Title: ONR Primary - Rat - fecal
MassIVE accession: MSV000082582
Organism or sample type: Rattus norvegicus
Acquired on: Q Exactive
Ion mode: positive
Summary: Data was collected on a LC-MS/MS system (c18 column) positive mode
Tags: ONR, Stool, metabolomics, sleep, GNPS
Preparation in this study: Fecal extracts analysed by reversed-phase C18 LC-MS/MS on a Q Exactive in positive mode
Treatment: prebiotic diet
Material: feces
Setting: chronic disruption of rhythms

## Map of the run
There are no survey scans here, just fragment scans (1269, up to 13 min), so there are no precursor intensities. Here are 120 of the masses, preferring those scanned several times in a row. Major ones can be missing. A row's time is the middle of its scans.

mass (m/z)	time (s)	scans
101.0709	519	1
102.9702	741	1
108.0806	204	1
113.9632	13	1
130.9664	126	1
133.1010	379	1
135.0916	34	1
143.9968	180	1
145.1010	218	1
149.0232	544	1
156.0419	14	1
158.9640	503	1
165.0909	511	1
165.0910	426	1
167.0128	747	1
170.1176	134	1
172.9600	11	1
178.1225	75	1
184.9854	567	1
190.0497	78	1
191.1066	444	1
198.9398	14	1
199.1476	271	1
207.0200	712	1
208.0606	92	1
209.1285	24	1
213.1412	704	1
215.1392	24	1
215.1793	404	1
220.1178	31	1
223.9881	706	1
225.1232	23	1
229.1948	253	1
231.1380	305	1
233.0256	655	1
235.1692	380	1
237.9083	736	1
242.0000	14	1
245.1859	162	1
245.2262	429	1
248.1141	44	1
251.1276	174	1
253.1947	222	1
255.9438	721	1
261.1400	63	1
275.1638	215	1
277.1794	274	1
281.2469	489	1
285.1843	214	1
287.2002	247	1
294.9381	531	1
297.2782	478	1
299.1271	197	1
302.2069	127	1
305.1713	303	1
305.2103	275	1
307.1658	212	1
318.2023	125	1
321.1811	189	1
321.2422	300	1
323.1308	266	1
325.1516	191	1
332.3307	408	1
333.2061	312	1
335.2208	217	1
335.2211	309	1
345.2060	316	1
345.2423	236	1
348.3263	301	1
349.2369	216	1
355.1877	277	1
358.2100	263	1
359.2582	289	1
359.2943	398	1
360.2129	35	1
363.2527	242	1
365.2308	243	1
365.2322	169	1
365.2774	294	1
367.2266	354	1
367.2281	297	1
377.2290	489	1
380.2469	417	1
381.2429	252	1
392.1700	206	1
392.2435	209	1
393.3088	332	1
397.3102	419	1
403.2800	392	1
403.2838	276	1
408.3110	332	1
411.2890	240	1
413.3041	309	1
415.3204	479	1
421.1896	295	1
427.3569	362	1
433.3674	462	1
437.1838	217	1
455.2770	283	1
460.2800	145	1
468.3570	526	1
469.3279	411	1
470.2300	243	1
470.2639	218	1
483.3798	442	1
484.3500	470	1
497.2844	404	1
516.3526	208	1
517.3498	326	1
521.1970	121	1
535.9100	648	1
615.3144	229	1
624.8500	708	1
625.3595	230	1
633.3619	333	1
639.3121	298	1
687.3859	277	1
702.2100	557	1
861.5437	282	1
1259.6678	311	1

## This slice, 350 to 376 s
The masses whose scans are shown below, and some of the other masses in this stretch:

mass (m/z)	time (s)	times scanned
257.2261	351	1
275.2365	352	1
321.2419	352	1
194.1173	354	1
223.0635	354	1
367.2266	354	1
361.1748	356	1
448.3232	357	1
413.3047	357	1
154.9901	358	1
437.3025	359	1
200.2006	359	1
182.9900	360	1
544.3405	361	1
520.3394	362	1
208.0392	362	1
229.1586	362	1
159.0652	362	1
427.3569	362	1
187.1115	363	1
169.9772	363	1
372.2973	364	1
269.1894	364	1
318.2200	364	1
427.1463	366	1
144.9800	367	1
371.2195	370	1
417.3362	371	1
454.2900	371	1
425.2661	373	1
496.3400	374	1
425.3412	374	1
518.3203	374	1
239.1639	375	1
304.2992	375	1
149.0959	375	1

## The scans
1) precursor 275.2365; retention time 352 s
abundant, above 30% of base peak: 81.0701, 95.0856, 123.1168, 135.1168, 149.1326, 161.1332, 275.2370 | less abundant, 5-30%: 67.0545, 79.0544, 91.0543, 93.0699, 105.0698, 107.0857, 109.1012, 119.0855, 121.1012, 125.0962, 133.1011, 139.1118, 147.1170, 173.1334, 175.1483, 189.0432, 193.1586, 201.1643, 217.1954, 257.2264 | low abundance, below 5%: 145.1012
The ion is C19H31O+. Confidence 1.00.
Peak formulas, by exact mass:
- 67.0545: C5H7+
- 79.0544: C6H7+
- 81.0701: C6H9+
- 91.0543: C7H7+
- 93.0699: C7H9+
- 95.0856: C7H11+
- 105.0698: C8H9+
- 107.0857: C8H11+
- 109.1012: C8H13+
- 119.0855: C9H11+
- 121.1012: C9H13+
- 123.1168: C9H15+
- 125.0962: C8H13O+
- 133.1011: C10H13+
- 135.1168: C10H15+
- 139.1118: C9H15O+
- 145.1012: C11H13+
- 147.1170: C11H15+
- 149.1326: C11H17+
- 161.1332: C12H17+
- 173.1334: C13H17+
- 175.1483: C13H19+
- 193.1586: C13H21O+
- 201.1643: C15H21+
- 217.1954: C16H25+
- 257.2264: C19H29+
- 275.2370: C19H31O+ (precursor)

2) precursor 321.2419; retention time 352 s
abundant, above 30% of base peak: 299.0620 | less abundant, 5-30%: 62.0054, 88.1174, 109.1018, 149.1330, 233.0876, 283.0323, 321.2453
Reads as siloxane background ion. Confidence 0.95.

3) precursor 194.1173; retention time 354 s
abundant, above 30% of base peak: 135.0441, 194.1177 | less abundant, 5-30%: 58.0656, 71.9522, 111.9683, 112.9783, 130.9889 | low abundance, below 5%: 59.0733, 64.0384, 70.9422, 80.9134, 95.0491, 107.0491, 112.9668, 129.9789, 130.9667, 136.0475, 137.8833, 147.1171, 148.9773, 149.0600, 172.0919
Likely formula C11H16NO2 ([M]+, ion C11H16NO2+). Confidence 0.81.
Peak formulas, by exact mass:
- 58.0656: C3H8N+
- 107.0491: C7H7O+
- 135.0441: C8H7O2+
- 194.1177: C11H16NO2+ (precursor)
Candidates for C11H16NO2 [M]+, with the chance of each:
- (4-carboxyphenyl)methyl-trimethylazanium, C[N+](C)(C)Cc1ccc(C(=O)O)cc1 (0.48)
- (3-carboxyphenyl)methyl-trimethylazanium, C[N+](C)(C)Cc1cccc(C(=O)O)c1 (0.03)
- something else (0.49)

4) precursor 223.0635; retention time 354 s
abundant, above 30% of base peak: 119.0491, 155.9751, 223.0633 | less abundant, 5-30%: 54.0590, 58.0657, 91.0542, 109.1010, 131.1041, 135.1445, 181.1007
Reads as inorganic or metal-containing ion. This scan alone may not settle the call. Confidence 0.78.

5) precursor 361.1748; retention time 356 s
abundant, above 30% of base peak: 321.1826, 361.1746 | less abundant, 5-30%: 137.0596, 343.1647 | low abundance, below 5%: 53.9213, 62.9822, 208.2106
Formula candidates: C15H31NaO6P+, score 0.10. Mass differences fit H2O to 343.1647.

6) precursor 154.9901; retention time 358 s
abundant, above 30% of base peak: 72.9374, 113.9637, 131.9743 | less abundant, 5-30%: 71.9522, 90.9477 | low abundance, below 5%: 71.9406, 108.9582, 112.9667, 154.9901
Reads as inorganic or metal-containing ion. Confidence 0.80.

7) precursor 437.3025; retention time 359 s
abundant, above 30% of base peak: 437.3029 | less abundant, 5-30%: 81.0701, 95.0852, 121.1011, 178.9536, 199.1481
Best ion formula, uncertain: C27H42NaO3+. This scan alone may not settle the call. Confidence 0.73.
Peak formulas, by exact mass:
- 81.0701: C6H9+
- 95.0852: C7H11+
- 121.1011: C9H13+
- 199.1481: C15H19+
- 437.3029: C27H42NaO3+ (precursor)
Candidates for C27H42O3 [M+Na]+, with the chance of each:
- delta7-Dafachronic acid, CC(CCCC(C)C1CCC2C3=CCC4CC(=O)CCC4(C)C3CCC21C)C(=O)O (0.04)
- Delta4-dafachronate, CC(CCCC(C)C1CCC2C3CCC4=CC(=O)CCC4(C)C3CCC12C)C(=O)O (0.04)
- 20S-Hydroxycholest-4-en-3,16-dione, CC(C)CCCC(C)(O)C1C(=O)CC2C3CCC4=CC(=O)CCC4(C)C3CCC21C (0.03)
- something else (0.89)

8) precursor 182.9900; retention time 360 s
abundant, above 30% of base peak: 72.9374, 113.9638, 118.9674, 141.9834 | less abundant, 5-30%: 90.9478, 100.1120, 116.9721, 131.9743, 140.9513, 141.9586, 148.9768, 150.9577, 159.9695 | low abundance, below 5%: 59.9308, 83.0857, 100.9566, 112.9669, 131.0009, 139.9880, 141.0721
Reads as inorganic or metal-containing ion. Confidence 0.80.

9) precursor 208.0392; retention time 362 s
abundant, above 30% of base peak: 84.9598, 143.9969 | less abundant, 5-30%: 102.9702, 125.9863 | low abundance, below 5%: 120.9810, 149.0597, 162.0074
Reads as calcium adduct ion (CaC7H10N3O2+). Confidence 0.80.

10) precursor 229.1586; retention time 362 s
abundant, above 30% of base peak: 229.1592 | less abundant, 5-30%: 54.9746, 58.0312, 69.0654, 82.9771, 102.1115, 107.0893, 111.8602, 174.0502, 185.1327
The ion is C16H21O+. This scan alone may not settle the call.

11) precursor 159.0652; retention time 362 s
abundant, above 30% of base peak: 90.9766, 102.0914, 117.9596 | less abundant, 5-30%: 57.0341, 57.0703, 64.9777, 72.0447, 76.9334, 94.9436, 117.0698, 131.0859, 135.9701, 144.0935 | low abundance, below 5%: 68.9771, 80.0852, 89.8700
Best ion formula, uncertain: C7H11O4+. Some main peaks are unassigned, so the spectrum may be mixed.

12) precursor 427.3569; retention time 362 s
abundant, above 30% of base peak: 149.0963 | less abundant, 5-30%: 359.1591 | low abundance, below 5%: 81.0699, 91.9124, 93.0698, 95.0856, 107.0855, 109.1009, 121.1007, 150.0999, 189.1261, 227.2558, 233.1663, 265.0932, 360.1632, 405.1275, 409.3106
Likely formula C29H46O2 ([M+H]+, ion C29H47O2+). Confidence 0.80. Class: Prenol lipids. This scan alone may not settle the call.
Peak formulas, by exact mass:
- 109.1009: C8H13+
- 149.0963: C10H13O+
Candidates for C29H46O2 [M+H]+, with the chance of each:
- CC(C)=CCCC(C)=CCCC(C)CCCC1(C)CCc2c(C)c(O)c(C)c(C)c2O1 (0.12)
- CC(=CCCC1(C)CCc2c(C)cc(C)c(C)c2O1)CCC=C(C)CCCC(C)CO (in silico) (0.08)
- something else (0.80)

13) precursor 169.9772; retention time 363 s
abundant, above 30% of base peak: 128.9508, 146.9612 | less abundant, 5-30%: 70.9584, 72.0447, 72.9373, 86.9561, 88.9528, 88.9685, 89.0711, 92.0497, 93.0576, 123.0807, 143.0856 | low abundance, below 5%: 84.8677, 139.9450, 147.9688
Reads as inorganic or metal-containing ion. Confidence 0.80.

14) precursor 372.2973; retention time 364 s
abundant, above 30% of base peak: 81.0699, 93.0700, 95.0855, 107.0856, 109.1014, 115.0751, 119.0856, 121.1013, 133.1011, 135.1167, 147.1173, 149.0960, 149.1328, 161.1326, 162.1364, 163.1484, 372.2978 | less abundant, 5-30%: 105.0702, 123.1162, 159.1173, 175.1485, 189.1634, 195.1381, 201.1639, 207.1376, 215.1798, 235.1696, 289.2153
Best ion formula, uncertain: C25H39O2+. What was isolated is the M+1 isotope of that ion. Confidence 0.78.

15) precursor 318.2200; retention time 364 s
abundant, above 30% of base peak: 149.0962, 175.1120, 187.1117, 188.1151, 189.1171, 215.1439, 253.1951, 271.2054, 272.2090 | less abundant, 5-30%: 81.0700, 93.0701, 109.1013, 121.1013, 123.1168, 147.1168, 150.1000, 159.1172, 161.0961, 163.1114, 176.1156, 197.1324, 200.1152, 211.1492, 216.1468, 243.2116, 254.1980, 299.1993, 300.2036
Low-mass fragments fit 159.1172 C12H15+, 147.1168 C11H15+, 123.1168 C9H15+, 121.1013 C9H13+, 109.1013 C8H13+, 93.0701 C7H9+, 81.0700 C6H9+.

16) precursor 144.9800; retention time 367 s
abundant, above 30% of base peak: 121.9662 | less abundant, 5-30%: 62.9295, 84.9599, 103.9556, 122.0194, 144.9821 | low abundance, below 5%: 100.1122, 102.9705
Reads as inorganic or metal-containing ion. Confidence 0.80.

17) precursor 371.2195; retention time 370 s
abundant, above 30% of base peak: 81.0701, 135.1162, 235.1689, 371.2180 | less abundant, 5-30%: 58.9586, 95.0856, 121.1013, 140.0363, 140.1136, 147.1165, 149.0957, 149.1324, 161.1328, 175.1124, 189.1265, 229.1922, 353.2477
Best ion formula, uncertain: C21H32NaO4+. This scan alone may not settle the call. Confidence 0.72.
Peak formulas, by exact mass:
- 81.0701: C6H9+
- 95.0856: C7H11+
- 121.1013: C9H13+
- 135.1162: C10H15+
- 147.1165: C11H15+
- 149.0957: C10H13O+
- 149.1324: C11H17+
- 161.1328: C12H17+
- 175.1124: C12H15O+
- 235.1689: C15H23O2+
- 371.2180: C21H32NaO4+ (precursor)

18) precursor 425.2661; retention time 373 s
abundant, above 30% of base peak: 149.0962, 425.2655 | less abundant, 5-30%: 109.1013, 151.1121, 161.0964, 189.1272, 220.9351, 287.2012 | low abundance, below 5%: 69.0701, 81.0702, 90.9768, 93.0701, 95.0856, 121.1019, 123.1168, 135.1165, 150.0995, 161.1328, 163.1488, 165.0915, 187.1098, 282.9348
Best ion formula, uncertain: C25H38NaO4+. Another ion of the same compound would help confirm this. Confidence 0.73.
Peak formulas, by exact mass:
- 93.0701: C7H9+
- 109.1013: C8H13+
- 149.0962: C10H13O+
- 151.1121: C10H15O+
- 161.0964: C11H13O+
- 189.1272: C13H17O+
- 287.2012: C19H27O2+
- 425.2655: C25H38NaO4+ (precursor)

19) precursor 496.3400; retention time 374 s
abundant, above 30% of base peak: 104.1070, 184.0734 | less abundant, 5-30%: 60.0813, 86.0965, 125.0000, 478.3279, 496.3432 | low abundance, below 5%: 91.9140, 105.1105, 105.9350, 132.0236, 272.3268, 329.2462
Lipid: LPC 16:0 (C24H50NO7P, [M+H]+). Branching and the place of the chain on the backbone are not determined.
Peak formulas, by exact mass:
- 60.0813: C3H10N+
- 86.0965: C5H12N+
- 104.1070: C5H14NO+
- 125.0000: C2H6O4P+
- 184.0734: C5H15NO4P+
- 478.3279: C24H49NO6P+
- 496.3432: C24H51NO7P+ (precursor)

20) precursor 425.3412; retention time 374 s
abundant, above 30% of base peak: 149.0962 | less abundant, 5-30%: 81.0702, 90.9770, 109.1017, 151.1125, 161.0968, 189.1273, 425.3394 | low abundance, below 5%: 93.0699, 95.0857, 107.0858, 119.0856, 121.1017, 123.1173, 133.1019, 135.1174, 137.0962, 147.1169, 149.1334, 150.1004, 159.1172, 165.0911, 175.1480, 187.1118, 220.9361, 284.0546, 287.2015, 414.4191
Tentatively alpha-Tocotrienol, CC(C)=CCCC(C)=CCCC(C)=CCCC1(C)CCc2c(C)c(O)c(C)c(C)c2O1 or a related isomer (C29H44O2, [M+H]+). Confidence 0.51.
Peak formulas, by exact mass:
- 81.0702: C6H9+
- 109.1017: C8H13+
- 149.0962: C10H13O+
- 151.1125: C10H15O+
- 161.0968: C11H13O+
- 189.1273: C13H17O+
- 425.3394: C29H45O2+ (precursor)
Candidates for C29H44O2 [M+H]+, with the chance of each:
- alpha-Tocotrienol, CC(C)=CCCC(C)=CCCC(C)=CCCC1(C)CCc2c(C)c(O)c(C)c(C)c2O1 (0.31)
- CC(=CCCC(C)=CCCC(C)=CCCC1(C)CCc2c(C)cc(C)c(C)c2O1)CO (in silico) (0.06)
- CC(C)C1=C2C3CCC4C(C)(CCC5C(C)(C)CCCC54C)C3CCC2(C=O)CC1=O (0.03)
- something else (0.60)

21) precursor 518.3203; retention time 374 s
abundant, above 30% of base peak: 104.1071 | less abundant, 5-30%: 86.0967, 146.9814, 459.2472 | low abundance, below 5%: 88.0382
Comes out with scan 19, and the two masses fit one molecule, C24H50NO7P, as [M+H]+ there and [M+Na]+ here. Probably LPC 16:0, C24H50NO7P, as [M+Na]+. Confidence 0.72.
Peak formulas, by exact mass:
- 86.0967: C5H12N+
- 104.1071: C5H14NO+
- 146.9814: C2H5NaO4P+
- 459.2472: C21H41NaO7P+

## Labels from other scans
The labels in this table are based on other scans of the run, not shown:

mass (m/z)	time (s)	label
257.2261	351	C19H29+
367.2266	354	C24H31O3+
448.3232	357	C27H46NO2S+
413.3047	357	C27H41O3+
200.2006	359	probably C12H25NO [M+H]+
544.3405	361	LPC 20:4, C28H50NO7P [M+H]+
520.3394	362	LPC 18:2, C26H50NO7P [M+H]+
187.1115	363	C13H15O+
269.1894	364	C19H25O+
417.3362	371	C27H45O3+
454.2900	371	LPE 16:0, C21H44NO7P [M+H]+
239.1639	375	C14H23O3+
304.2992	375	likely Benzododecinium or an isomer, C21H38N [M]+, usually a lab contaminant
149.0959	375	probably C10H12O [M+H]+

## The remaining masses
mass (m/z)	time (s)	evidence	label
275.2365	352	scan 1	C19H31O+
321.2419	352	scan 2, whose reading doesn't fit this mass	unassigned
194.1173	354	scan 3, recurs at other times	probably C11H16NO2 [M]+ (perhaps background, or a peak's tail)
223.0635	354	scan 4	probably an inorganic or metal-containing ion
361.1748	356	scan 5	unassigned
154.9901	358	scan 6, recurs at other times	probably an inorganic or metal-containing ion (perhaps background, or a peak's tail)
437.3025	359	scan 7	tentatively C27H42NaO3+
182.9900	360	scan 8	probably an inorganic or metal-containing ion
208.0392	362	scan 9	probably a calcium adduct ion
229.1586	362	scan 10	probably C16H21O+
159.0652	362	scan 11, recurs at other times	tentatively C7H11O4+ (the spectrum may be mixed) (perhaps background, or a peak's tail)
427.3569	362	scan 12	probably C29H46O2 [M+H]+
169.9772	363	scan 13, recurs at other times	probably an inorganic or metal-containing ion (perhaps background, or a peak's tail)
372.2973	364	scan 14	perhaps an isotope peak of C25H39O2+
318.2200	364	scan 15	unassigned
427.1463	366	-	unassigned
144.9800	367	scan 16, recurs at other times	probably an inorganic or metal-containing ion (perhaps background, or a peak's tail)
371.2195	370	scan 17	tentatively C21H32NaO4+
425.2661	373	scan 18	tentatively C25H38NaO4+
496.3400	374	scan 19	LPC 16:0, C24H50NO7P [M+H]+
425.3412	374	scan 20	tentatively alpha-Tocotrienol or an isomer, C29H44O2 [M+H]+
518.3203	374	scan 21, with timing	probably [M+Na]+ of the molecule that gives 496.3400 (LPC 16:0)

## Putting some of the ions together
- At 374 s, 2 masses probably come from one molecule, LPC 16:0 (C24H50NO7P): 496.3400 [M+H]+ and 518.3203 [M+Na]+.